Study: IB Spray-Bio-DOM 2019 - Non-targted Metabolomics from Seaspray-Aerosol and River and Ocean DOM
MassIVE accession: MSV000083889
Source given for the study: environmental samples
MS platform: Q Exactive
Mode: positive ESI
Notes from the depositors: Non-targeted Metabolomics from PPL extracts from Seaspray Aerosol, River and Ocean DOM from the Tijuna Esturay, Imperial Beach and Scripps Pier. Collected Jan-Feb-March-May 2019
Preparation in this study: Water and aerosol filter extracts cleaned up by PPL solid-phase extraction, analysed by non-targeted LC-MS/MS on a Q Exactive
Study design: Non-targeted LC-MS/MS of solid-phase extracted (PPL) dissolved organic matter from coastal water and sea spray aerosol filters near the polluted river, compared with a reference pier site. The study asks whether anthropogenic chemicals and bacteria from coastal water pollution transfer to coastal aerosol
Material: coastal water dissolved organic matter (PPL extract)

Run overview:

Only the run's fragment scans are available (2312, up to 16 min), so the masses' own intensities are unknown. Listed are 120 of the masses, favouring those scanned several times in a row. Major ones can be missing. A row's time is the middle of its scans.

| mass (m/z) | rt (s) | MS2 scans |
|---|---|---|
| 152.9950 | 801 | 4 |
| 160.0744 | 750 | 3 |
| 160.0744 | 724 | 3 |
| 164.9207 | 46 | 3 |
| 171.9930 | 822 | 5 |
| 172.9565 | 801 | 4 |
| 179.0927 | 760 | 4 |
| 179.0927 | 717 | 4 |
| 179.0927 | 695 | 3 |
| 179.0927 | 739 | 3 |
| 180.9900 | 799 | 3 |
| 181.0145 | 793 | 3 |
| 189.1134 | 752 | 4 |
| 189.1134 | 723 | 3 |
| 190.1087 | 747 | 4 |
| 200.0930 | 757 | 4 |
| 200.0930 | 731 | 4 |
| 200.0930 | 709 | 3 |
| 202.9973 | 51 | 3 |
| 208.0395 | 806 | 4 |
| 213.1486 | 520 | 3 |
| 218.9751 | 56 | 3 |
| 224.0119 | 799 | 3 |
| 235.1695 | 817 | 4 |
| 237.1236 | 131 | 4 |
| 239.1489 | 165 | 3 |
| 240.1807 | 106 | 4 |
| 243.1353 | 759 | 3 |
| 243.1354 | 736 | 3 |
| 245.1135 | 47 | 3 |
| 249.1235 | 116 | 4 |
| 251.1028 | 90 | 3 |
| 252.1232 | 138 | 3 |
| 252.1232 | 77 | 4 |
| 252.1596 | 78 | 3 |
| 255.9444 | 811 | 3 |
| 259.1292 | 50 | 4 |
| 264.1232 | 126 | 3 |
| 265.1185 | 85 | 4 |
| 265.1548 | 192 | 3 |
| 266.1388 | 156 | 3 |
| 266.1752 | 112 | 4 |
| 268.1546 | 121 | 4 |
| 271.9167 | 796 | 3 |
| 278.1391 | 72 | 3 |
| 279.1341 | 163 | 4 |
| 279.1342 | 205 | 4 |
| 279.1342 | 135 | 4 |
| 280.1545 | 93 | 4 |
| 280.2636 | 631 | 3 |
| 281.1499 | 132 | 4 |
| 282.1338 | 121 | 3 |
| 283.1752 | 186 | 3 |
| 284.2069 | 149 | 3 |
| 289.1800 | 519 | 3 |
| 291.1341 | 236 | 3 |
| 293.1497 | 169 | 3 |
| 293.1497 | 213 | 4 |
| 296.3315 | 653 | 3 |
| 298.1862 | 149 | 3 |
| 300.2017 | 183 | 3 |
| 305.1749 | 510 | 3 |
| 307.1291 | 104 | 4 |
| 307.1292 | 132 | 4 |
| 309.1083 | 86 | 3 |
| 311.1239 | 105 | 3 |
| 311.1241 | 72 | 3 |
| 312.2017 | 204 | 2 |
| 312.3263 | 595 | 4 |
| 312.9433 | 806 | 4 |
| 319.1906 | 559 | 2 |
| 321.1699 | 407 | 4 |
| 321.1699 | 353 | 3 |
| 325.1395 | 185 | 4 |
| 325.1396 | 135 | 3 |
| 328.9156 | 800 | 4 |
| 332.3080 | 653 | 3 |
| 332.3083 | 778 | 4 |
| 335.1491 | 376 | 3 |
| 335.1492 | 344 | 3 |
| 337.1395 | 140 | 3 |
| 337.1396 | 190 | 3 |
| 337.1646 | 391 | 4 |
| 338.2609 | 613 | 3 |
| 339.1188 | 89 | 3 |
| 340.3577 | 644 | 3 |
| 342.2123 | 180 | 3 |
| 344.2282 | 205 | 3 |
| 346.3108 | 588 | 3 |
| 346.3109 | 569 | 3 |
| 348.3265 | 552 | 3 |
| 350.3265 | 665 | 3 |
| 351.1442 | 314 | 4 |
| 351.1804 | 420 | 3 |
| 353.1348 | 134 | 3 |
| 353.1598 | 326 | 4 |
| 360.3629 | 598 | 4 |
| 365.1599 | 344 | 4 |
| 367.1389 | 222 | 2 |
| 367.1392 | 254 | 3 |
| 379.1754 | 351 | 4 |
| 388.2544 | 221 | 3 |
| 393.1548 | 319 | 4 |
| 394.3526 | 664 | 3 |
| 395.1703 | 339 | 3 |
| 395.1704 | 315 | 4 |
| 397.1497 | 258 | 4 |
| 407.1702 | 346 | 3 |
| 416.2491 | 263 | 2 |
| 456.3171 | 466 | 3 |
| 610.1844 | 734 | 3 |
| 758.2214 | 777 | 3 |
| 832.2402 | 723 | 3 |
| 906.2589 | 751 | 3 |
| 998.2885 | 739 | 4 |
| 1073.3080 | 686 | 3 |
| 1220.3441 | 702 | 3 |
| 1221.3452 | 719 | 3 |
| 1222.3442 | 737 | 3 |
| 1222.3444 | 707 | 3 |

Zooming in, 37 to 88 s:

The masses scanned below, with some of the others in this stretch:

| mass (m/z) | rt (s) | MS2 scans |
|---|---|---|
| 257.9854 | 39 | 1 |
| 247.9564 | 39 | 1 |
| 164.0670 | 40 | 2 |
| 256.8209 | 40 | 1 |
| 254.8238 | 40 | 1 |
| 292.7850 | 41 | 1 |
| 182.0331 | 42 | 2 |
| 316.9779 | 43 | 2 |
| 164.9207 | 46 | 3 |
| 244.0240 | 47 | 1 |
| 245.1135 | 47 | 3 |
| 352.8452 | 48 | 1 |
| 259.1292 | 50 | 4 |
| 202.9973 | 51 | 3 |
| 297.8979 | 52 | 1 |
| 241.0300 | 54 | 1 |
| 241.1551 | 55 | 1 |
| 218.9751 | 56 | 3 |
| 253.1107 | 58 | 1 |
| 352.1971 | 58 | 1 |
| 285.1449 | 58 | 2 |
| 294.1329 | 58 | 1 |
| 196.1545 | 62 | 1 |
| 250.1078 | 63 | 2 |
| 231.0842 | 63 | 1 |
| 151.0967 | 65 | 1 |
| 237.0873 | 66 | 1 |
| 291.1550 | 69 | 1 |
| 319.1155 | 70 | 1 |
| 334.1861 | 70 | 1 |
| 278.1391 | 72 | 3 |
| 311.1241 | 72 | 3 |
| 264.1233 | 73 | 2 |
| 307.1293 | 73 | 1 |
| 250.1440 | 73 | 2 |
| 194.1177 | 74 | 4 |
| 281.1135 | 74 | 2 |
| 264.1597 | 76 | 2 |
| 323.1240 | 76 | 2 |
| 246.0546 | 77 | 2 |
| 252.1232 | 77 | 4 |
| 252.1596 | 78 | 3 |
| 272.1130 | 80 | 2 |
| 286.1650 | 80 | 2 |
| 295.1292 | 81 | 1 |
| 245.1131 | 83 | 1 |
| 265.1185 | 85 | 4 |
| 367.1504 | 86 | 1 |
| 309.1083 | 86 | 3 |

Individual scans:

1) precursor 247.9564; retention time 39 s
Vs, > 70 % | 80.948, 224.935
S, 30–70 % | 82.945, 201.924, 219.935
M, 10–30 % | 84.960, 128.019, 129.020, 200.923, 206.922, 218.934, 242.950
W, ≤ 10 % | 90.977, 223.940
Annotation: Reads as inorganic or metal-containing ion.

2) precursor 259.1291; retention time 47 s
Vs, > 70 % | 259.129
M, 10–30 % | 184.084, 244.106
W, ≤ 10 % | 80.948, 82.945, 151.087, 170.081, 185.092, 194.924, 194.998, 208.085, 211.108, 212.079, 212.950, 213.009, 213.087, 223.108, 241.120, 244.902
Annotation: Ion C11H19N2O5+, likely [M+H]+ of C11H18N2O5; structure open.
Structure candidates for C11H18N2O5 [M+H]+, most likely first: aplysiapalythine C, CN=C1CC(O)(CO)CC(NCC(=O)O)=C1OC (0.29); COC1=C(NC=C(O)CO)CC(O)(CO)CC1=N (in silico) (0.06); not listed (0.65)
Peak formulas, by exact mass: m/z 259.129 C11H19N2O5+ precursor; m/z 244.106 C10H16N2O5+•; m/z 223.108 C11H15N2O3+; m/z 213.087 C9H13N2O4+; m/z 212.079 C9H12N2O4+•; m/z 211.108 C10H15N2O3+; m/z 185.092 C8H13N2O3+; m/z 184.084 C8H12N2O3+•; m/z 170.081 C8H12NO3+; m/z 151.087 C8H11N2O+

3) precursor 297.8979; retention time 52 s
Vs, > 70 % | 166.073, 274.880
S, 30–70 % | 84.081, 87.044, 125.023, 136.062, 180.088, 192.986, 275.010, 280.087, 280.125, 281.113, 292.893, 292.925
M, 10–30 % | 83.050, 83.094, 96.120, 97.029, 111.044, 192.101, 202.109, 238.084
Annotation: Small ions: 97.029 C5H5O2+, 87.044 C4H7O2+, 84.081 C5H10N+, 83.050 C5H7O+. Possible markers: 84.081 (lysine or pipecolate immonium).

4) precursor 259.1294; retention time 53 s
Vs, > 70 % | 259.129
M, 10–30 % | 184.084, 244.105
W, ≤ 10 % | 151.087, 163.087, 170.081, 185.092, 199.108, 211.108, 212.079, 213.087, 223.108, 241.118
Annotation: Ion C11H19N2O5+, likely [M+H]+ of C11H18N2O5; structure open.
Structure candidates for C11H18N2O5 [M+H]+, most likely first: aplysiapalythine C, CN=C1CC(O)(CO)CC(NCC(=O)O)=C1OC (0.29); COC1=C(NC=C(O)CO)CC(O)(CO)CC1=N (in silico) (0.06); not listed (0.65)
Peak formulas, by exact mass: m/z 259.129 C11H19N2O5+ precursor; m/z 244.105 C10H16N2O5+•; m/z 241.118 C11H17N2O4+; m/z 223.108 C11H15N2O3+; m/z 213.087 C9H13N2O4+; m/z 212.079 C9H12N2O4+•; m/z 211.108 C10H15N2O3+; m/z 199.108 C9H15N2O3+; m/z 185.092 C8H13N2O3+; m/z 184.084 C8H12N2O3+•; m/z 170.081 C8H12NO3+; m/z 163.087 C9H11N2O+; m/z 151.087 C8H11N2O+

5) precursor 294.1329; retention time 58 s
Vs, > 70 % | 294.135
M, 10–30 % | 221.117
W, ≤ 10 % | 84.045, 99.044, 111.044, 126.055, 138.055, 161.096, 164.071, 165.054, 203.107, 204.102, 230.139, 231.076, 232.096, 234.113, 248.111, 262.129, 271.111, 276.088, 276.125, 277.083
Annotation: Ion formula probably C15H20NO5+.
Peak formulas, by exact mass: m/z 294.135 C15H20NO5+ precursor; m/z 234.113 C13H16NO3+; m/z 232.096 C13H14NO3+; m/z 221.117 C13H17O3+; m/z 204.102 C12H14NO2+; m/z 203.107 C13H15O2+; m/z 165.054 C9H9O3+; m/z 164.071 C9H10NO2+; m/z 161.096 C11H13O+; m/z 138.055 C7H8NO2+; m/z 126.055 C6H8NO2+; m/z 111.044 C6H7O2+; m/z 99.044 C5H7O2+; m/z 84.045 C4H6NO+

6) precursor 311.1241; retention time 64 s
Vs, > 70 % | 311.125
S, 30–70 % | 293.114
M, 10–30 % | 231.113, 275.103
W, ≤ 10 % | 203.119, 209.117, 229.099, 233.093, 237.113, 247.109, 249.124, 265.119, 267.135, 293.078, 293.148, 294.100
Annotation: Ion C14H19N2O6+, likely [M+H]+ of C14H18N2O6; structure open.
Peak formulas, by exact mass: m/z 311.125 C14H19N2O6+ precursor; m/z 293.114 C14H17N2O5+; m/z 275.103 C14H15N2O4+; m/z 267.135 C13H19N2O4+; m/z 265.119 C13H17N2O4+; m/z 249.124 C13H17N2O3+; m/z 247.109 C13H15N2O3+; m/z 237.113 C13H17O4+; m/z 231.113 C13H15N2O2+; m/z 209.117 C12H17O3+; m/z 203.119 C12H15N2O+

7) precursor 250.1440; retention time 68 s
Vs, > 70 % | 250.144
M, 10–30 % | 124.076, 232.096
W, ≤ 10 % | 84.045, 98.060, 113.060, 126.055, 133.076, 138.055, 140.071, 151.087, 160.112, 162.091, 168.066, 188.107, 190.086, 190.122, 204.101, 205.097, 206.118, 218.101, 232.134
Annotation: Composition C14H20NO3+; not identified further.
Peak formulas, by exact mass: m/z 250.144 C14H20NO3+ precursor; m/z 232.134 C14H18NO2+; m/z 206.118 C12H16NO2+; m/z 204.101 C12H14NO2+; m/z 190.086 C11H12NO2+; m/z 188.107 C12H14NO+; m/z 168.066 C8H10NO3+; m/z 162.091 C10H12NO+; m/z 160.112 C11H14N+; m/z 140.071 C7H10NO2+; m/z 138.055 C7H8NO2+; m/z 126.055 C6H8NO2+; m/z 124.076 C7H10NO+; m/z 113.060 C6H9O2+; m/z 98.060 C5H8NO+; m/z 84.045 C4H6NO+

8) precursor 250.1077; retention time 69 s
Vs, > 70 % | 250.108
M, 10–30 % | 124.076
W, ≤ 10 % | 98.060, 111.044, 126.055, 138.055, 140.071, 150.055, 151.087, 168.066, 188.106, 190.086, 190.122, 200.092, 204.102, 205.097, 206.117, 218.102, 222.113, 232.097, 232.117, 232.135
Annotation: Composition C13H16NO4+; not identified further.
Peak formulas, by exact mass: m/z 250.108 C13H16NO4+ precursor; m/z 232.097 C13H14NO3+; m/z 222.113 C12H16NO3+; m/z 206.117 C12H16NO2+; m/z 204.102 C12H14NO2+; m/z 200.092 C9H14NO4+; m/z 190.086 C11H12NO2+; m/z 188.106 C12H14NO+; m/z 168.066 C8H10NO3+; m/z 150.055 C8H8NO2+; m/z 140.071 C7H10NO2+; m/z 138.055 C7H8NO2+; m/z 126.055 C6H8NO2+; m/z 124.076 C7H10NO+; m/z 111.044 C6H7O2+; m/z 98.060 C5H8NO+

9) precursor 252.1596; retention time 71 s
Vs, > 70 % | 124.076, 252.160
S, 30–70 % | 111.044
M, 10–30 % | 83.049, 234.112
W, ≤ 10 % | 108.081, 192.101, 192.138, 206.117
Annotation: Ion formula probably C14H22NO3+.
Peak formulas, by exact mass: m/z 252.160 C14H22NO3+ precursor; m/z 206.117 C12H16NO2+; m/z 192.138 C12H18NO+; m/z 192.101 C11H14NO2+; m/z 124.076 C7H10NO+; m/z 111.044 C6H7O2+; m/z 108.081 C7H10N+; m/z 83.049 C5H7O+

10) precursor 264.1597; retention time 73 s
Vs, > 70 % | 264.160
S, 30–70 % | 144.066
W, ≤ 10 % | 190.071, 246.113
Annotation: Composition C15H22NO3+; not identified further.
Peak formulas, by exact mass: m/z 264.160 C15H22NO3+ precursor; m/z 144.066 C6H10NO3+

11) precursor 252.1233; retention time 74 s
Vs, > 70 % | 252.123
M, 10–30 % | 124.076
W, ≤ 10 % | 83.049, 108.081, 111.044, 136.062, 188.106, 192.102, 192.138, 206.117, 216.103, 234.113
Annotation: Composition C13H18NO4+; not identified further.
Peak formulas, by exact mass: m/z 252.123 C13H18NO4+ precursor; m/z 234.113 C13H16NO3+; m/z 216.103 C13H14NO2+; m/z 206.117 C12H16NO2+; m/z 192.102 C11H14NO2+; m/z 188.106 C12H14NO+; m/z 124.076 C7H10NO+; m/z 111.044 C6H7O2+; m/z 108.081 C7H10N+; m/z 83.049 C5H7O+

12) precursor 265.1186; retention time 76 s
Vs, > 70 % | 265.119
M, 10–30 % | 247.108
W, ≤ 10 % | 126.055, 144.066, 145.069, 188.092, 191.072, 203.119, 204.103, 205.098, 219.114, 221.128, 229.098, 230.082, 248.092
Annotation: Composition C13H17N2O4+; not identified further.
Peak formulas, by exact mass: m/z 265.119 C13H17N2O4+ precursor; m/z 248.092 C13H14NO4+; m/z 247.108 C13H15N2O3+; m/z 230.082 C13H12NO3+; m/z 229.098 C13H13N2O2+; m/z 221.128 C12H17N2O2+; m/z 219.114 C12H15N2O2+; m/z 205.098 C11H13N2O2+; m/z 204.103 C12H14NO2+; m/z 203.119 C12H15N2O+; m/z 188.092 C8H14NO4+; m/z 144.066 C6H10NO3+; m/z 126.055 C6H8NO2+

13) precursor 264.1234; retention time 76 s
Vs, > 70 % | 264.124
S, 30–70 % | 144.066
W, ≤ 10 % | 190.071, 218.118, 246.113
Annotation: Ion C14H18NO4+, likely [M+H]+ of C14H17NO4; structure open.
Structure candidates for C14H17NO4 [M+H]+, most likely first: 2-morpholin-4-yl-4-oxo-4-phenylbutanoic acid, O=C(CC(C(=O)O)N1CCOCC1)c1ccccc1 (0.31); not listed (0.69)
Peak formulas, by exact mass: m/z 264.124 C14H18NO4+ precursor; m/z 246.113 C14H16NO3+; m/z 218.118 C13H16NO2+; m/z 144.066 C6H10NO3+

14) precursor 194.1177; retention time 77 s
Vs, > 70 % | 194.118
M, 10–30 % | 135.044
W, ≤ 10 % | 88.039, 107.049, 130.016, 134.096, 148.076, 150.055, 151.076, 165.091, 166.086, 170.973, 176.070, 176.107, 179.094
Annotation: Composition C11H16NO2+; not identified further.
Structure candidates, most likely first: isoproterenol, CC(C)NCC(O)c1ccc(O)c(O)c1 as [M+H-H2O]+ (0.14); 2-phenyl-2-(propan-2-ylamino)acetic acid, CC(C)NC(C(=O)O)c1ccccc1 as [M+H]+ (0.06); (4-carboxyphenyl)methyl-trimethylazanium, C[N+](C)(C)Cc1ccc(C(=O)O)cc1 as [M]+ (0.05); 2-phenyl-2-(propylamino)acetic acid, CCCNC(C(=O)O)c1ccccc1 as [M+H]+ (0.04); not listed (0.71)
Peak formulas, by exact mass: m/z 194.118 C11H16NO2+ precursor; m/z 176.107 C11H14NO+; m/z 166.086 C9H12NO2+; m/z 165.091 C10H13O2+; m/z 151.076 C9H11O2+; m/z 150.055 C8H8NO2+; m/z 148.076 C9H10NO+; m/z 135.044 C8H7O2+; m/z 134.096 C9H12N+; m/z 107.049 C7H7O+; m/z 88.039 C3H6NO2+

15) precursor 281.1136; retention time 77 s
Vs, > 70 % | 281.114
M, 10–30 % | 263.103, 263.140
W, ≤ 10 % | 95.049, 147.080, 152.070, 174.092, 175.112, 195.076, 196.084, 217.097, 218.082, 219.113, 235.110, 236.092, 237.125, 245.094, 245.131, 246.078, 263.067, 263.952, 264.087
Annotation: Composition C13H17N2O5+; not identified further.
Peak formulas, by exact mass: m/z 281.114 C13H17N2O5+ precursor; m/z 264.087 C13H14NO5+; m/z 263.103 C13H15N2O4+; m/z 236.092 C12H14NO4+; m/z 219.113 C12H15N2O2+; m/z 218.082 C12H12NO3+; m/z 217.097 C12H13N2O2+; m/z 195.076 C9H11N2O3+; m/z 175.112 C12H15O+; m/z 174.092 C11H12NO+; m/z 152.070 C8H10NO2+; m/z 147.080 C10H11O+; m/z 95.049 C6H7O+

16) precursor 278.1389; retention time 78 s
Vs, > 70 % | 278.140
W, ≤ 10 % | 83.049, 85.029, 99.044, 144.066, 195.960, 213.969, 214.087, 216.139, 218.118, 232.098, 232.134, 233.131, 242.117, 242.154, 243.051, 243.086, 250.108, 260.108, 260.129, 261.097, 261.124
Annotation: Composition C15H20NO4+; not identified further.
Peak formulas, by exact mass: m/z 278.140 C15H20NO4+ precursor; m/z 260.129 C15H18NO3+; m/z 250.108 C13H16NO4+; m/z 242.117 C15H16NO2+; m/z 232.134 C14H18NO2+; m/z 232.098 C13H14NO3+; m/z 218.118 C13H16NO2+; m/z 216.139 C14H18NO+; m/z 214.087 C13H12NO2+; m/z 144.066 C6H10NO3+; m/z 99.044 C5H7O2+; m/z 85.029 C4H5O2+; m/z 83.049 C5H7O+

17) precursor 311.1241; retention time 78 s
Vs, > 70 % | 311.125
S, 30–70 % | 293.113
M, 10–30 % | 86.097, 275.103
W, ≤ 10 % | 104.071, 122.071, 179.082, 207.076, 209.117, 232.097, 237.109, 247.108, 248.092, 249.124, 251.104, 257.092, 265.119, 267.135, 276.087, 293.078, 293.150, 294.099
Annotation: Ion C14H19N2O6+, likely [M+H]+ of C14H18N2O6; structure open.
Peak formulas, by exact mass: m/z 311.125 C14H19N2O6+ precursor; m/z 293.113 C14H17N2O5+; m/z 276.087 C14H14NO5+; m/z 275.103 C14H15N2O4+; m/z 265.119 C13H17N2O4+; m/z 257.092 C14H13N2O3+; m/z 249.124 C13H17N2O3+; m/z 248.092 C13H14NO4+; m/z 247.108 C13H15N2O3+; m/z 232.097 C13H14NO3+; m/z 209.117 C12H17O3+; m/z 207.076 C10H11N2O3+; m/z 179.082 C9H11N2O2+; m/z 104.071 C4H10NO2+; m/z 86.097 C5H12N+

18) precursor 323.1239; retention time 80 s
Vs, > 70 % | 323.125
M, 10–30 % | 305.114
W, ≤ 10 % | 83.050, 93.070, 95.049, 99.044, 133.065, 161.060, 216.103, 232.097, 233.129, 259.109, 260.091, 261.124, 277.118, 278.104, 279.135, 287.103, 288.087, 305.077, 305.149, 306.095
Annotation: Composition C15H19N2O6+; not identified further.
Peak formulas, by exact mass: m/z 323.125 C15H19N2O6+ precursor; m/z 305.114 C15H17N2O5+; m/z 288.087 C15H14NO5+; m/z 287.103 C15H15N2O4+; m/z 279.135 C14H19N2O4+; m/z 277.118 C14H17N2O4+; m/z 261.124 C14H17N2O3+; m/z 260.091 C14H14NO4+; m/z 233.129 C13H17N2O2+; m/z 232.097 C13H14NO3+; m/z 216.103 C13H14NO2+; m/z 161.060 C10H9O2+; m/z 133.065 C9H9O+; m/z 99.044 C5H7O2+; m/z 95.049 C6H7O+; m/z 93.070 C7H9+; m/z 83.050 C5H7O+

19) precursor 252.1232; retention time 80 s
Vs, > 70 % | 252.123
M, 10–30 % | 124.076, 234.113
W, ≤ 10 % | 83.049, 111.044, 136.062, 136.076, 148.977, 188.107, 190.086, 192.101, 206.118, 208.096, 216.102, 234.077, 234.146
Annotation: Composition C13H18NO4+; not identified further.
Peak formulas, by exact mass: m/z 252.123 C13H18NO4+ precursor; m/z 234.113 C13H16NO3+; m/z 216.102 C13H14NO2+; m/z 208.096 C11H14NO3+; m/z 206.118 C12H16NO2+; m/z 192.101 C11H14NO2+; m/z 190.086 C11H12NO2+; m/z 188.107 C12H14NO+; m/z 136.076 C8H10NO+; m/z 124.076 C7H10NO+; m/z 111.044 C6H7O2+; m/z 83.049 C5H7O+

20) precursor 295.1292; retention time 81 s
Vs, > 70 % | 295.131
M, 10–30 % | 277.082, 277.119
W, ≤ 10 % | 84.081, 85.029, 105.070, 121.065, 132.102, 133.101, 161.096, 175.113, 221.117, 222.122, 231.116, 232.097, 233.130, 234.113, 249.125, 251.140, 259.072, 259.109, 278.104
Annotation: Composition C14H19N2O5+; not identified further.
Peak formulas, by exact mass: m/z 295.131 C14H19N2O5+ precursor; m/z 277.119 C14H17N2O4+; m/z 259.109 C14H15N2O3+; m/z 234.113 C13H16NO3+; m/z 232.097 C13H14NO3+; m/z 221.117 C13H17O3+; m/z 175.113 C12H15O+; m/z 161.096 C11H13O+; m/z 133.101 C10H13+; m/z 132.102 C6H14NO2+; m/z 121.065 C8H9O+; m/z 105.070 C8H9+; m/z 85.029 C4H5O2+; m/z 84.081 C5H10N+

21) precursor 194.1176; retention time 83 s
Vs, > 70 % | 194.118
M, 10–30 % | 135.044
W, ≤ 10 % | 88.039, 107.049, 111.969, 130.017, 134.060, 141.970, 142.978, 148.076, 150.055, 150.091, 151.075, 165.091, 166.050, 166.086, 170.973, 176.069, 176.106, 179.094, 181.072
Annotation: Composition C11H16NO2+; not identified further.
Peak formulas, by exact mass: m/z 194.118 C11H16NO2+ precursor; m/z 176.106 C11H14NO+; m/z 166.086 C9H12NO2+; m/z 165.091 C10H13O2+; m/z 151.075 C9H11O2+; m/z 150.091 C9H12NO+; m/z 150.055 C8H8NO2+; m/z 148.076 C9H10NO+; m/z 135.044 C8H7O2+; m/z 134.060 C8H8NO+; m/z 107.049 C7H7O+; m/z 88.039 C3H6NO2+

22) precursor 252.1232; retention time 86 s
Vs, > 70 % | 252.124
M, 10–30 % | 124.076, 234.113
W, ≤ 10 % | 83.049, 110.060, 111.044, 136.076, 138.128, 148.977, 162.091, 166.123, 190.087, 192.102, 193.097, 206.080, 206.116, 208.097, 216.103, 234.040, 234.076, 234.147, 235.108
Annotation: Composition C13H18NO4+; not identified further.
Peak formulas, by exact mass: m/z 252.124 C13H18NO4+ precursor; m/z 234.113 C13H16NO3+; m/z 208.097 C11H14NO3+; m/z 206.080 C11H12NO3+; m/z 192.102 C11H14NO2+; m/z 190.087 C11H12NO2+; m/z 166.123 C10H16NO+; m/z 162.091 C10H12NO+; m/z 138.128 C9H16N+; m/z 136.076 C8H10NO+; m/z 124.076 C7H10NO+; m/z 111.044 C6H7O2+; m/z 110.060 C6H8NO+; m/z 83.049 C5H7O+

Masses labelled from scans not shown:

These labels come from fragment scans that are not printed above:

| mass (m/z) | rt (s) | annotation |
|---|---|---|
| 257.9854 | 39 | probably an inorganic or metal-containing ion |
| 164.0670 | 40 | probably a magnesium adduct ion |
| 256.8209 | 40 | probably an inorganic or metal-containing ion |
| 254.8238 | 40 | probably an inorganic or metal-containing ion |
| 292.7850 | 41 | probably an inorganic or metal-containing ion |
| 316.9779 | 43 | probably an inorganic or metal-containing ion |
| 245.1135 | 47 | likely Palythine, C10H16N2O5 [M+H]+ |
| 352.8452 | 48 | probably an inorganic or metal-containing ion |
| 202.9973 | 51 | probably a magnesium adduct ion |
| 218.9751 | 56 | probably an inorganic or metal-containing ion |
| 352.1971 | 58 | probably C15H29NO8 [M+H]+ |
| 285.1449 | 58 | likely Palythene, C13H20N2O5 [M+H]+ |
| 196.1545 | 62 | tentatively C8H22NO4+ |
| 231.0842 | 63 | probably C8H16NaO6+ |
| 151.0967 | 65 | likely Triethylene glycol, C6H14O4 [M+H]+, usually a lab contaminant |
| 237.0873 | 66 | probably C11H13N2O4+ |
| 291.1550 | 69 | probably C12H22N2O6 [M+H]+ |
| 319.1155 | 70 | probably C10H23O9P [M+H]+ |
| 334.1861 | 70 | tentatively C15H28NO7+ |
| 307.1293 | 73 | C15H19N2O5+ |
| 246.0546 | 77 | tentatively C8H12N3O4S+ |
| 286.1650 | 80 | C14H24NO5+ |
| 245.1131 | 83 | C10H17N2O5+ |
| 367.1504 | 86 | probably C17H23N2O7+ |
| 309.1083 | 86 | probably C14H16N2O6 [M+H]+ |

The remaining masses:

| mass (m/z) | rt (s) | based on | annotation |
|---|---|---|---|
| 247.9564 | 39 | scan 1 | probably an inorganic or metal-containing ion |
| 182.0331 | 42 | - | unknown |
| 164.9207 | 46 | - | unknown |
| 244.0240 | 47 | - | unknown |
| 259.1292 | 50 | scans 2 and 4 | probably C11H18N2O5 [M+H]+ |
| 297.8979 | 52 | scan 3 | unknown |
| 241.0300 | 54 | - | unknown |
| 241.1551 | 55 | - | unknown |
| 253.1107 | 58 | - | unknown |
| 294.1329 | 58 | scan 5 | tentatively C15H20NO5+ |
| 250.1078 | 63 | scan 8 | C13H16NO4+ |
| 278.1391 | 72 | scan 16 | C15H20NO4+ |
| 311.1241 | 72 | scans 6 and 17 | probably C14H18N2O6 [M+H]+ |
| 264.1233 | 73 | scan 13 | probably C14H17NO4 [M+H]+ |
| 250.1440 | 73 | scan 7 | C14H20NO3+ |
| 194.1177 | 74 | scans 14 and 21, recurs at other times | C11H16NO2+ (perhaps background, or a peak's tail) |
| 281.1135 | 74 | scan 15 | C13H17N2O5+ |
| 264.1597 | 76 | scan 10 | C15H22NO3+ |
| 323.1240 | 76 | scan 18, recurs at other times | C15H19N2O6+ (perhaps background, or a peak's tail) |
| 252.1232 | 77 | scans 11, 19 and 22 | C13H18NO4+ |
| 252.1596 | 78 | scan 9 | tentatively C14H22NO3+ |
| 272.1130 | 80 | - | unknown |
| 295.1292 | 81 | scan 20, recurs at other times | C14H19N2O5+ (perhaps background, or a peak's tail) |
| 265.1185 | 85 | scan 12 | C13H17N2O4+ |